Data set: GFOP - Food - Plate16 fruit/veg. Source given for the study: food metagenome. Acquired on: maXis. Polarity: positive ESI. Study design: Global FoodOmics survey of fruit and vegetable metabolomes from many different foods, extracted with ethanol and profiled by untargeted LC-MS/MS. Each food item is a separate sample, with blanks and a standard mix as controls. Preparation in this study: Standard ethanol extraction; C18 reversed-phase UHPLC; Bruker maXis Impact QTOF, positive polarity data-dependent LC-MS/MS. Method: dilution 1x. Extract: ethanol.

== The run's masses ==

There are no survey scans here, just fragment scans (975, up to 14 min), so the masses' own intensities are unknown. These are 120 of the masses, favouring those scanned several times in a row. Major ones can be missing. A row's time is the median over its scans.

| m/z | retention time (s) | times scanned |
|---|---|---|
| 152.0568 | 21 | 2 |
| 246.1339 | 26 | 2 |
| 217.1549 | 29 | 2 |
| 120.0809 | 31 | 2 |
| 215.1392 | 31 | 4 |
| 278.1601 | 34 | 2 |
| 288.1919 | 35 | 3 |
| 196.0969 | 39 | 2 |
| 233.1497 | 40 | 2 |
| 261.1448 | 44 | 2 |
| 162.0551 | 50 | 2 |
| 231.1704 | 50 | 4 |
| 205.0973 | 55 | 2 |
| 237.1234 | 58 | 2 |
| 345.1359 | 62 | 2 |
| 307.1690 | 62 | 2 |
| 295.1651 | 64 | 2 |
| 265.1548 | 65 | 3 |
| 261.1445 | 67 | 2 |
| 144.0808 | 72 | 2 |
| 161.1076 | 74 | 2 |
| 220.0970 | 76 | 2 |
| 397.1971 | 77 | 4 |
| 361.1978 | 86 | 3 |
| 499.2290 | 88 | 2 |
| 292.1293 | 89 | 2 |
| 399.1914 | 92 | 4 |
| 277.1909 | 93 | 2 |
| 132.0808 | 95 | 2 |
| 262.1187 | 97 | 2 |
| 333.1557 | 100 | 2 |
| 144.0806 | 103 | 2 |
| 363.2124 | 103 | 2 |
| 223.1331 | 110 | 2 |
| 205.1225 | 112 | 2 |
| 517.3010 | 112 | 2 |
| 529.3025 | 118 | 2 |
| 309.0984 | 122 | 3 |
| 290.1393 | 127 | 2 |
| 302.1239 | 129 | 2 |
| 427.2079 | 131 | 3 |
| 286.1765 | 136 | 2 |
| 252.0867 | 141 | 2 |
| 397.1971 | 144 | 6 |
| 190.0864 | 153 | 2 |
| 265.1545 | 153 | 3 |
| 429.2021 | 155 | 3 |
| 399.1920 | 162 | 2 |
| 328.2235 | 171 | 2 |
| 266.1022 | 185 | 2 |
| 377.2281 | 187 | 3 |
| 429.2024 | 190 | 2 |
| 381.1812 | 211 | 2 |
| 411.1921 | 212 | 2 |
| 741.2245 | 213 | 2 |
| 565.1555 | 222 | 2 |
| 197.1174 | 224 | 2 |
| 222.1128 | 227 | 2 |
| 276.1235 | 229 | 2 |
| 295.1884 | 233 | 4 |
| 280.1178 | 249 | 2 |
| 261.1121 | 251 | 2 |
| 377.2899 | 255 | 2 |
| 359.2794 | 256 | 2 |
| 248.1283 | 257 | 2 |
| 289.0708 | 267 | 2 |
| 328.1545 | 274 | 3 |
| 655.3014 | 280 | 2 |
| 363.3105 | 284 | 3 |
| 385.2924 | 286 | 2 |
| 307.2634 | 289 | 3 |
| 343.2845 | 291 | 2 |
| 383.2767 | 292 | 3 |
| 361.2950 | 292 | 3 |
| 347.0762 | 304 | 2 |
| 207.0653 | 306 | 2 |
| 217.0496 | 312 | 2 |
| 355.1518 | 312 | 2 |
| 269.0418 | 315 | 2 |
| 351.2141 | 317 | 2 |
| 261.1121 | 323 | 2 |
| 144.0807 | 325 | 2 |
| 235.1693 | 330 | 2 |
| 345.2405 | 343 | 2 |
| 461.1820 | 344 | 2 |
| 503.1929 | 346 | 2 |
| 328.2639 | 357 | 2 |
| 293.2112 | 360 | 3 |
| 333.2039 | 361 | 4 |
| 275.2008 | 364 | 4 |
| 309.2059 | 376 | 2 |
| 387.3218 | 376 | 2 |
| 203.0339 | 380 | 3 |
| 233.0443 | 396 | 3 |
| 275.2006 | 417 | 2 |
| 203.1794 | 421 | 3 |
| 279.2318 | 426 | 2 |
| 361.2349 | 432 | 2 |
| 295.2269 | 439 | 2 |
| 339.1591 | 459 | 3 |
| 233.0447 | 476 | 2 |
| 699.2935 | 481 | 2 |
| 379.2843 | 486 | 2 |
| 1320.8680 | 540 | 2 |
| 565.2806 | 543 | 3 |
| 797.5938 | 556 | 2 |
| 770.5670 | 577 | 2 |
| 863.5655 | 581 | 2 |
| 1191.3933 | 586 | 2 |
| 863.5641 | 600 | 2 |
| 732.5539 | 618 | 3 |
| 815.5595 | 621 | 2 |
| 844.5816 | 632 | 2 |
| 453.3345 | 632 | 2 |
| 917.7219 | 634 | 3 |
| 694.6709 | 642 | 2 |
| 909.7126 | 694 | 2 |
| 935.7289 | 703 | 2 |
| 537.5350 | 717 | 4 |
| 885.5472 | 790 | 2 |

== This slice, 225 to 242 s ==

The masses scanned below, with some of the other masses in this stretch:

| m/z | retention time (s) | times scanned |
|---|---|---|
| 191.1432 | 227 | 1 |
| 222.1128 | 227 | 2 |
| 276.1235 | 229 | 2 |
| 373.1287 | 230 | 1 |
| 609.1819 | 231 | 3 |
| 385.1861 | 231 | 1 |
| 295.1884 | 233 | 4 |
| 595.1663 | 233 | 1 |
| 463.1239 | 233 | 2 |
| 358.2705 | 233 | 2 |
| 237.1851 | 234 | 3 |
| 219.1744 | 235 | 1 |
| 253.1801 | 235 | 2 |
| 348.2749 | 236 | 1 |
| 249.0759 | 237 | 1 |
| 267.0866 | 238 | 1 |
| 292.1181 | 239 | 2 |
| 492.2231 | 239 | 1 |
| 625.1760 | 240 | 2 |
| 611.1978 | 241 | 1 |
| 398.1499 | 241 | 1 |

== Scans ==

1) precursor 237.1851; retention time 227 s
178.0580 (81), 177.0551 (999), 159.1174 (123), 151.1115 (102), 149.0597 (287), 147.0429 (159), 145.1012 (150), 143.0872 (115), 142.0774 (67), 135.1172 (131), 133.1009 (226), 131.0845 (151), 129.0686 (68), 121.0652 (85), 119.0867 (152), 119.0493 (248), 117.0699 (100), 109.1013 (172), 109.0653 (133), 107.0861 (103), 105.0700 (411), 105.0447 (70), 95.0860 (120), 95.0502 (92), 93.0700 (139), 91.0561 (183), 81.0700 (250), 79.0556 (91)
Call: Ion formula C15H25O2+; adduct and structure open.

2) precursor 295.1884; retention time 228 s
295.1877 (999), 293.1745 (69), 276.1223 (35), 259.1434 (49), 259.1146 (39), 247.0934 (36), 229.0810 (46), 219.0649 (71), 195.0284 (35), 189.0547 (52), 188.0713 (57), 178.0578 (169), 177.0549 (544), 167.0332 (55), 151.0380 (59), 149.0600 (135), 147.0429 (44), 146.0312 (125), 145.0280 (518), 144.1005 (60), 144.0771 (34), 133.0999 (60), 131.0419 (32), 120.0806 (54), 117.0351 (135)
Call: By mass alone: 144.0771 C5H10N3O2+, 120.0806 C8H10N+.

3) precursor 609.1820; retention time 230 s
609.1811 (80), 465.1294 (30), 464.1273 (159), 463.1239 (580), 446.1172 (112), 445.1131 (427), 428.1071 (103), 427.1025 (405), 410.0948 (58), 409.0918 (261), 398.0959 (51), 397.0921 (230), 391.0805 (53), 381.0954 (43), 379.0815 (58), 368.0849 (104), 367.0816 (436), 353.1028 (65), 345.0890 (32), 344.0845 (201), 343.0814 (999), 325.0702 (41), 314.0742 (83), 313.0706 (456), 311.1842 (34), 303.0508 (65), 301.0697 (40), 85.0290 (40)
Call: [M+H]+ of C28H32O15; a weak lead is Diosmetin 8-C-(2''-rhamnosylglucoside), COc1ccc(-c2cc(=O)c3c(O)cc(O)c(C4OC(CO)C(O)C(O)C4OC4OC(C)C(O)C(O)C4O)c3o2)cc1O or something close to it. Likely class: Flavonoids.
Peaks: 85.0290 = C4H5O2+; 301.0697 = C16H13O6+; 303.0508 = C15H11O7+; 313.0706 = C17H13O6+; 325.0702 = C18H13O6+; 343.0814 = C18H15O7+; 353.1028 = C20H17O6+; 367.0816 = C20H15O7+; 397.0921 = C21H17O8+; 427.1025 = C22H19O9+; 445.1131 = C22H21O10+; 463.1239 = C22H23O11+; 609.1811 = precursor

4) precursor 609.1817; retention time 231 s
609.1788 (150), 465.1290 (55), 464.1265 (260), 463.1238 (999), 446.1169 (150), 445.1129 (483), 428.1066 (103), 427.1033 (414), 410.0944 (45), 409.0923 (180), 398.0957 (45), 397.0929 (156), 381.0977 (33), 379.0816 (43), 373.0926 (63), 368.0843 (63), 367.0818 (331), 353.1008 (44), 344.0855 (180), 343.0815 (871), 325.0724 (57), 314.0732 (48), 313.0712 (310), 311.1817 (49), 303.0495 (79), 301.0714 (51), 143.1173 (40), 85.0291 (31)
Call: [M+H]+ of C28H32O15; a weak lead is COc1cc(-c2cc(=O)c3c(O)c(C4OC(CO)C(O)C(O)C4OC4OC(C)C(O)C(O)C4O)c(O)cc3o2)ccc1O or something close to it.
Peaks: 301.0714 = C16H13O6+; 303.0495 = C15H11O7+; 313.0712 = C17H13O6+; 343.0815 = C18H15O7+; 367.0818 = C20H15O7+; 373.0926 = C19H17O8+; 397.0929 = C21H17O8+; 427.1033 = C22H19O9+; 445.1129 = C22H21O10+; 463.1238 = C22H23O11+; 609.1788 = precursor

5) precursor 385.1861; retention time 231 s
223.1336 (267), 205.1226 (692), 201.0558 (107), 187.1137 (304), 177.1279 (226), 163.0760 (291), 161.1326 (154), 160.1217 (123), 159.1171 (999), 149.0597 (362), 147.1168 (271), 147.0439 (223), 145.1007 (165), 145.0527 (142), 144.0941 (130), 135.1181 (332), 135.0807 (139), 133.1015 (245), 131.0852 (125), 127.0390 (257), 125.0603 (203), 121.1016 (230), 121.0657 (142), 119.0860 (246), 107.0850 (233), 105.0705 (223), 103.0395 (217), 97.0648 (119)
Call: Likely formula C19H28O8 ([M+H]+, ion C19H29O8+).
Peaks: 97.0648 = C6H9O+; 103.0395 = C4H7O3+; 105.0705 = C8H9+; 107.0850 = C8H11+; 119.0860 = C9H11+; 121.0657 = C8H9O+; 121.1016 = C9H13+; 125.0603 = C7H9O2+; 127.0390 = C6H7O3+; 131.0852 = C10H11+; 133.1015 = C10H13+; 135.0807 = C9H11O+; 144.0941 = C11H12+•; 145.1007 = C11H13+; 147.0439 = C9H7O2+; 147.1168 = C11H15+; 149.0597 = C9H9O2+; 159.1171 = C12H15+; 161.1326 = C12H17+; 163.0760 = C10H11O2+; 177.1279 = C12H17O+; 205.1226 = C13H17O2+; 223.1336 = C13H19O3+

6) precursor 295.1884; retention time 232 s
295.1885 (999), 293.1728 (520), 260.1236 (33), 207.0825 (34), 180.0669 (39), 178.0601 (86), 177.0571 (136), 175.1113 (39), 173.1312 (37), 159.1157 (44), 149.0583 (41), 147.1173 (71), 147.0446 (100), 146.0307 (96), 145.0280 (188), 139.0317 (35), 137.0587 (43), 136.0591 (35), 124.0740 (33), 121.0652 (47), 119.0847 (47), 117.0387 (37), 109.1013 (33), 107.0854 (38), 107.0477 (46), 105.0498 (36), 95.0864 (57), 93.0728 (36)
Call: By mass alone: 109.1013 C8H13+, 107.0854 C8H11+.

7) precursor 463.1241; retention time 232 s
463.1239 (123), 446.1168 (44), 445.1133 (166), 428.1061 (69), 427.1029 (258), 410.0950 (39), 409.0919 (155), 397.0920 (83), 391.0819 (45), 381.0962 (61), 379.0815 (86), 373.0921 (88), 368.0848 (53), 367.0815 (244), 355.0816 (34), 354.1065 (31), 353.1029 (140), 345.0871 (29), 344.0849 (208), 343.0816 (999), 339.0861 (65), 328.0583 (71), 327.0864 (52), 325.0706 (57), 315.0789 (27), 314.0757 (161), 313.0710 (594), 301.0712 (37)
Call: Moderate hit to Isoscoparin, COc1cc(-c2cc(=O)c3c(O)c(C4OC(CO)C(O)C(O)C4O)c(O)cc3o2)ccc1O; C22H22O11 as [M+H]+. The formula is firmer than the structure. The isomer Swertiajaponin (COc1cc2oc(-c3ccc(O)c(O)c3)cc(=O)c2c(O)c1C1OC(CO)C(O)C(O)C1O) fits about as well. Class: Phenylpropanoids and polyketides > Flavonoids.
Peaks: 301.0712 = C16H13O6+; 313.0710 = C17H13O6+; 325.0706 = C18H13O6+; 327.0864 = C18H15O6+; 339.0861 = C19H15O6+; 343.0816 = C18H15O7+; 353.1029 = C20H17O6+; 367.0815 = C20H15O7+; 379.0815 = C21H15O7+; 381.0962 = C21H17O7+; 391.0819 = C22H15O7+; 397.0920 = C21H17O8+; 409.0919 = C22H17O8+ (loss of 3 H2O); 427.1029 = C22H19O9+ (loss of 2 H2O); 445.1133 = C22H21O10+ (loss of H2O); 463.1239 = precursor

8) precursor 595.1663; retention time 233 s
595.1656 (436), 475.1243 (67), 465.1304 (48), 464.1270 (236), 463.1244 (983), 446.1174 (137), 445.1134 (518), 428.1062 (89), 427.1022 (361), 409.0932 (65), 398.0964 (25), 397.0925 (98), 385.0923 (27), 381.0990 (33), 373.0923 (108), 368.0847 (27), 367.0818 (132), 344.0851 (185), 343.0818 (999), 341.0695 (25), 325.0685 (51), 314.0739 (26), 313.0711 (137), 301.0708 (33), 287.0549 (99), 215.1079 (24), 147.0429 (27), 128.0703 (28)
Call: Ion formula C27H31O15+; adduct and structure open.
Peaks: 287.0549 = C15H11O6+; 313.0711 = C17H13O6+; 343.0818 = C18H15O7+; 367.0818 = C20H15O7+; 373.0923 = C19H17O8+; 397.0925 = C21H17O8+; 427.1022 = C22H19O9+; 445.1134 = C22H21O10+; 463.1244 = C22H23O11+; 475.1243 = C23H23O11+; 595.1656 = precursor

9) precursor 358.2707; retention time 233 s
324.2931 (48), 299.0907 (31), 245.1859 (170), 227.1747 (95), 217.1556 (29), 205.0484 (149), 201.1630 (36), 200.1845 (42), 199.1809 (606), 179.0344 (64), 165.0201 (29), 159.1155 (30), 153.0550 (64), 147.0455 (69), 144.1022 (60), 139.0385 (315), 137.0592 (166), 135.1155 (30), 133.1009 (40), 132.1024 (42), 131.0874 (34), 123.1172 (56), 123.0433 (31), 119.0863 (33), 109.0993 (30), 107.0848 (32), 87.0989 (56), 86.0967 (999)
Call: By mass alone: 153.0550 C8H9O3+, 144.1022 C7H14NO2+, 123.1172 C9H15+, 86.0967 C5H12N+.

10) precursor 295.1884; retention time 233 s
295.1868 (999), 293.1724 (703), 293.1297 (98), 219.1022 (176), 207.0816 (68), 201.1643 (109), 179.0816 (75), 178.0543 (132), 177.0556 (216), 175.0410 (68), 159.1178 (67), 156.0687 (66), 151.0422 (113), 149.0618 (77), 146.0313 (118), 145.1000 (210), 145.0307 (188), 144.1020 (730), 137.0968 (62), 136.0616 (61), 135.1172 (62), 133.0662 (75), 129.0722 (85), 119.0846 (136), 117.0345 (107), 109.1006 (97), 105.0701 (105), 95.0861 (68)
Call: By mass alone: 144.1020 C7H14NO2+, 136.0616 C5H6N5+, 95.0861 C7H11+.

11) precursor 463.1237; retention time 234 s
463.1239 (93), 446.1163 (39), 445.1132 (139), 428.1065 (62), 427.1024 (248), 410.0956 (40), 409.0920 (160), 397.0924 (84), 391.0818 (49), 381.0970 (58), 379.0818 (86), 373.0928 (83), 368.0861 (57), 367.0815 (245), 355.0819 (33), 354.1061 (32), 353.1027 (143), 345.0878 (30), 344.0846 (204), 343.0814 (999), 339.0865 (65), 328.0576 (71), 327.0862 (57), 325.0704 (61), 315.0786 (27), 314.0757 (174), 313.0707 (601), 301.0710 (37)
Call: Ion formula C22H23O11+; adduct and structure open. Likely class: Flavonoids.
Peaks: 313.0707 = C17H13O6+; 325.0704 = C18H13O6+; 327.0862 = C18H15O6+; 339.0865 = C19H15O6+; 343.0814 = C18H15O7+; 353.1027 = C20H17O6+; 367.0815 = C20H15O7+; 373.0928 = C19H17O8+ (loss of C3H6O3); 379.0818 = C21H15O7+; 381.0970 = C21H17O7+; 391.0818 = C22H15O7+; 397.0924 = C21H17O8+; 409.0920 = C22H17O8+ (loss of 3 H2O); 427.1024 = C22H19O9+ (loss of 2 H2O); 445.1132 = C22H21O10+ (loss of H2O); 463.1239 = precursor

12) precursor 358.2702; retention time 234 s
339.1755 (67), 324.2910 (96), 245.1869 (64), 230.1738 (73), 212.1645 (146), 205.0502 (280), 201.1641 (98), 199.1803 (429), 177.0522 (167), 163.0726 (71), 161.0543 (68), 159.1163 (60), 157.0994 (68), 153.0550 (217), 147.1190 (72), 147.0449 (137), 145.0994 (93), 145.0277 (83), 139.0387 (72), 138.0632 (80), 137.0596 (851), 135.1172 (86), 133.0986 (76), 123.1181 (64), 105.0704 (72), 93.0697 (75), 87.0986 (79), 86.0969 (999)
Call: By mass alone: 153.0550 C8H9O3+, 139.0387 C7H7O3+, 135.1172 C10H15+, 105.0704 C8H9+, 93.0697 C7H9+, 86.0969 C5H12N+. Formula candidates: C18H36N3O4+, score 0.50.

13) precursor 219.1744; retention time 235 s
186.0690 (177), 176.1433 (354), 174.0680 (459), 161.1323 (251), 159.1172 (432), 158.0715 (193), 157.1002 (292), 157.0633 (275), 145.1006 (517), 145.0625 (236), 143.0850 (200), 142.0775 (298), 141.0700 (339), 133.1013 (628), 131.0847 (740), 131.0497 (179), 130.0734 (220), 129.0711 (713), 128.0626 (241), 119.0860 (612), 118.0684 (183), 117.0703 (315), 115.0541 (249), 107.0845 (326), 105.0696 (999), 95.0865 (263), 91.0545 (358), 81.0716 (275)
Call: Ion formula C15H23O+; adduct and structure open.

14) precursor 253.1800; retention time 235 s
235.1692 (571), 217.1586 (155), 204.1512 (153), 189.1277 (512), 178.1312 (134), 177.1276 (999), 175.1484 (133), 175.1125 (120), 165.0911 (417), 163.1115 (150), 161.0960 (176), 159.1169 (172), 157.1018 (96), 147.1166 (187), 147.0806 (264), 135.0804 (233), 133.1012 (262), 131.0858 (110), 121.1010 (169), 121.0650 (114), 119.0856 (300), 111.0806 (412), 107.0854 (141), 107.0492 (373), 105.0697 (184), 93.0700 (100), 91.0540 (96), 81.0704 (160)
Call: Likely formula C15H24O3 ([M+H]+, ion C15H25O3+).
Peaks: 81.0704 = C6H9+; 91.0540 = C7H7+; 93.0700 = C7H9+; 105.0697 = C8H9+; 107.0492 = C7H7O+; 107.0854 = C8H11+; 111.0806 = C7H11O+; 119.0856 = C9H11+; 121.0650 = C8H9O+; 121.1010 = C9H13+; 131.0858 = C10H11+; 133.1012 = C10H13+; 135.0804 = C9H11O+; 147.1166 = C11H15+; 157.1018 = C12H13+; 159.1169 = C12H15+; 163.1115 = C11H15O+ (loss of C4H10O2); 165.0911 = C10H13O2+ (loss of C5H12O); 175.1125 = C12H15O+; 175.1484 = C13H19+ (loss of C2H6O3); 177.1276 = C12H17O+ (loss of C3H8O2); 189.1277 = C13H17O+; 204.1512 = C14H20O+•; 217.1586 = C15H21O+ (loss of 2 H2O); 235.1692 = C15H23O2+ (loss of H2O)

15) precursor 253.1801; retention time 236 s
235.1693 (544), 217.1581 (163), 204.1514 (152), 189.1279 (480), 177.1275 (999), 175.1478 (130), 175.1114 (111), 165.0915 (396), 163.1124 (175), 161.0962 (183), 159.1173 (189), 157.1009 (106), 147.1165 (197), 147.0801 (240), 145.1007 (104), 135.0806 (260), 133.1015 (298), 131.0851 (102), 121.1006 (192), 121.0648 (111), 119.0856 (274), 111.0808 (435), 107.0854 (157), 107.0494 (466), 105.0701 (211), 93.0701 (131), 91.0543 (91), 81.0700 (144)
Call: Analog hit: 11-Hydroxydrim-7-en-6-one | CC1=CC(=O)C2C(C)(C)CCCC2(C)C1CO | [M+H]+ | delta +15.9949 | +O. Ion C15H25O3+, neutral C15H24O3. The scaffold is a hypothesis.
Peaks: 81.0700 = C6H9+; 91.0543 = C7H7+; 93.0701 = C7H9+; 105.0701 = C8H9+; 107.0494 = C7H7O+; 107.0854 = C8H11+; 111.0808 = C7H11O+; 119.0856 = C9H11+; 121.0648 = C8H9O+; 121.1006 = C9H13+; 131.0851 = C10H11+; 133.1015 = C10H13+; 135.0806 = C9H11O+; 147.1165 = C11H15+; 159.1173 = C12H15+; 163.1124 = C11H15O+ (loss of C4H10O2); 165.0915 = C10H13O2+ (loss of C5H12O); 175.1114 = C12H15O+; 175.1478 = C13H19+ (loss of C2H6O3); 177.1275 = C12H17O+ (loss of C3H8O2); 217.1581 = C15H21O+ (loss of 2 H2O); 235.1693 = C15H23O2+ (loss of H2O)

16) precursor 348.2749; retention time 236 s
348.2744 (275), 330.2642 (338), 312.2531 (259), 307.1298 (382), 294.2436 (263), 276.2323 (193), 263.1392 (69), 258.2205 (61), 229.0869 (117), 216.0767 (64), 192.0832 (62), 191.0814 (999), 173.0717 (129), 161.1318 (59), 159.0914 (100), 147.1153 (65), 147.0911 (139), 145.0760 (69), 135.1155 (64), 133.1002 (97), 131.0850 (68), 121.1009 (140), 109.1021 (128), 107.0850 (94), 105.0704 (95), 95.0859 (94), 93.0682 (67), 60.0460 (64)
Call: Tentative composition C18H38NO5+. Much of the strong signal is not assigned to this ion.

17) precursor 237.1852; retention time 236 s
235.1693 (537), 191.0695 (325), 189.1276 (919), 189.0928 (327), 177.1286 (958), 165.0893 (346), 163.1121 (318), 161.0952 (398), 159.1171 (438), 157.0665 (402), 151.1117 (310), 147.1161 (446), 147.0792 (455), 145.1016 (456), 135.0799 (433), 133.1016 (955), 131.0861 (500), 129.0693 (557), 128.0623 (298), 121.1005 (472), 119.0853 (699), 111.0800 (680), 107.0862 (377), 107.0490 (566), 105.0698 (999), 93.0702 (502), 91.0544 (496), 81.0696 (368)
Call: Likely formula C15H24O2 ([M+H]+, ion C15H25O2+).
Peaks: 81.0696 = C6H9+; 91.0544 = C7H7+; 93.0702 = C7H9+; 105.0698 = C8H9+; 107.0490 = C7H7O+; 107.0862 = C8H11+; 111.0800 = C7H11O+; 119.0853 = C9H11+; 121.1005 = C9H13+; 129.0693 = C10H9+; 133.1016 = C10H13+; 135.0799 = C9H11O+; 147.1161 = C11H15+ (loss of C4H10O2); 151.1117 = C10H15O+ (loss of C5H10O); 159.1171 = C12H15+; 163.1121 = C11H15O+ (loss of C4H10O); 189.1276 = C13H17O+
Structure candidates for C15H24O2 [M+H]+, most likely first: 0.06 Isoacoron, CC1CCC2(CC1=O)C(C)CC(=O)C2C(C)C; 0.05 Carissone, CC1=C2CC(C(C)(C)O)CCC2(C)CCC1=O; 0.04 CC1=C(CO)C2(C)CCCC(C)(C)C2C(=O)C1; 0.85 something else

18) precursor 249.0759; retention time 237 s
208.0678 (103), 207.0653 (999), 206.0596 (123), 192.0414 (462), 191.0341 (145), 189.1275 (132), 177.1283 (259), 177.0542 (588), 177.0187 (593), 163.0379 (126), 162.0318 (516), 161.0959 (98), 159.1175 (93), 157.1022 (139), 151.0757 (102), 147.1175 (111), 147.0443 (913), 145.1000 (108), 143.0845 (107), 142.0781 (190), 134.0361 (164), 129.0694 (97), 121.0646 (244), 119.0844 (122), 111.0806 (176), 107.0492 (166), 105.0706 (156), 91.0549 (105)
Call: Ion formula C13H13O5+; adduct and structure open.
Peaks: 91.0549 = C7H7+; 105.0706 = C8H9+; 107.0492 = C7H7O+; 121.0646 = C8H9O+; 129.0694 = C10H9+; 134.0361 = C8H6O2+•; 142.0781 = C11H10+•; 147.0443 = C9H7O2+; 151.0757 = C9H11O2+ (loss of C4H2O3); 161.0959 = C11H13O+ (loss of C2O4); 162.0318 = C9H6O3+•; 177.0187 = C9H5O4+ (loss of C4H8O); 177.0542 = C10H9O3+ (loss of C3H4O2); 191.0341 = C10H7O4+ (loss of C3H6O); 192.0414 = C10H8O4+•; 207.0653 = C11H11O4+ (loss of C2H2O)

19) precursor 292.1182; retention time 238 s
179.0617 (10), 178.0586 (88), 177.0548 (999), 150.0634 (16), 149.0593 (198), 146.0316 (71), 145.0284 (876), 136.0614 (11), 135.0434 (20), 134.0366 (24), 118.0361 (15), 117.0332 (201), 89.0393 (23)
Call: Ion formula C15H18NO5+; adduct and structure open.
Peaks: 117.0332 = C8H5O+; 145.0284 = C9H5O2+; 149.0593 = C9H9O2+; 177.0548 = C10H9O3+

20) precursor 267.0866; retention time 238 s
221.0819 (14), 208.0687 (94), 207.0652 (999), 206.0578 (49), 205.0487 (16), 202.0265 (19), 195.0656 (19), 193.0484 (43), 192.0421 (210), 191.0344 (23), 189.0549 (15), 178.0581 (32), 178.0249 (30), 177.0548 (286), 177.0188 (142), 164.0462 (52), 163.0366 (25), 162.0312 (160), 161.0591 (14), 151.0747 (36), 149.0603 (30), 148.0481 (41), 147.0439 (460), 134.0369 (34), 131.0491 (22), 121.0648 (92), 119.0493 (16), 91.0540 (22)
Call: Likely formula C13H14O6 ([M+H]+, ion C13H15O6+). Likely class: Benzofurans.
Peaks: 121.0648 = C8H9O+; 147.0439 = C9H7O2+; 162.0312 = C9H6O3+•; 177.0188 = C9H5O4+ (loss of C4H10O2); 177.0548 = C10H9O3+ (loss of C3H6O3); 192.0421 = C10H8O4+•; 207.0652 = C11H11O4+ (loss of C2H4O2)

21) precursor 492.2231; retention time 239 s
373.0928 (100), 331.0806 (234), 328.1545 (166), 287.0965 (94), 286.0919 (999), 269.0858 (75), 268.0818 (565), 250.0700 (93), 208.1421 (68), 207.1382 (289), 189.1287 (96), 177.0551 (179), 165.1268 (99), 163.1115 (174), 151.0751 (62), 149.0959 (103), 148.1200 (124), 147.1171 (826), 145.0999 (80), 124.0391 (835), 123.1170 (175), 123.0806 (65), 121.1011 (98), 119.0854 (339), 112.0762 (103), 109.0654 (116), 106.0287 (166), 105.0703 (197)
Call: Tentative composition C25H34NO9+.
Peaks: 105.0703 = C8H9+; 106.0287 = C6H4NO+; 109.0654 = C7H9O+; 112.0762 = C6H10NO+; 119.0854 = C9H11+; 121.1011 = C9H13+; 123.0806 = C8H11O+; 123.1170 = C9H15+; 124.0391 = C6H6NO2+; 147.1171 = C11H15+; 149.0959 = C10H13O+; 151.0751 = C9H11O2+; 163.1115 = C11H15O+; 165.1268 = C11H17O+; 177.0551 = C10H9O3+; 207.1382 = C13H19O2+; 268.0818 = C12H14NO6+; 286.0919 = C12H16NO7+; 328.1545 = C19H22NO4+; 331.0806 = C17H15O7+

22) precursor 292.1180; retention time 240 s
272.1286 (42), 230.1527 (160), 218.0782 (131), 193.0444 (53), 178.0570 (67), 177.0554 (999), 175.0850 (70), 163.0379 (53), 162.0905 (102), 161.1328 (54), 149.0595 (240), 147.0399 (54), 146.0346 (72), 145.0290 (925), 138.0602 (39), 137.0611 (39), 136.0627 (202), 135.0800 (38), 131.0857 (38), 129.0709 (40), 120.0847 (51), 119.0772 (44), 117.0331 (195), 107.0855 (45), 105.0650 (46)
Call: By mass alone: 161.1328 C12H17+, 117.0331 C8H5O+.

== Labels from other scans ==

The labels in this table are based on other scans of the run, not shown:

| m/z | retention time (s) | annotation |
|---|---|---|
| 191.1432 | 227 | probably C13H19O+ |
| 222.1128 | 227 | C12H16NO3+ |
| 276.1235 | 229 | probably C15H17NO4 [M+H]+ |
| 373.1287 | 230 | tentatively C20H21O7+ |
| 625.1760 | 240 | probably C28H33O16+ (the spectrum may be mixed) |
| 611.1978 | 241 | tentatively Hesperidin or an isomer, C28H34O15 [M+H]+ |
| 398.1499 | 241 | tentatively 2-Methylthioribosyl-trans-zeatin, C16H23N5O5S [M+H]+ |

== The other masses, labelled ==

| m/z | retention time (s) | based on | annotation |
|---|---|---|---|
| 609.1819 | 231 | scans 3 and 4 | tentatively Diosmetin 8-C-(2''-rhamnosylglucoside) or an isomer, C28H32O15 [M+H]+ |
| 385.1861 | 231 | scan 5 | probably C19H28O8 [M+H]+ |
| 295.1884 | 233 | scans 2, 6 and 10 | unknown |
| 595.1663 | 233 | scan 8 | C27H31O15+ |
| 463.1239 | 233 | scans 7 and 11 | tentatively Isoscoparin or an isomer, C22H22O11 [M+H]+ |
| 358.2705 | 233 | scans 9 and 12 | unknown |
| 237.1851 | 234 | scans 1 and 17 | probably C15H24O2 [M+H]+ |
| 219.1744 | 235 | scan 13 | probably C15H23O+ |
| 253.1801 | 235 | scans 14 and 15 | probably C15H24O3 [M+H]+ |
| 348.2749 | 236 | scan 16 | tentatively C18H38NO5+ (the spectrum may be mixed) |
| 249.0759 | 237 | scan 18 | C13H13O5+ |
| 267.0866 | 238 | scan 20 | probably C13H14O6 [M+H]+ |
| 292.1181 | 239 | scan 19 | C15H18NO5+ |
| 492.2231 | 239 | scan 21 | tentatively C25H34NO9+ |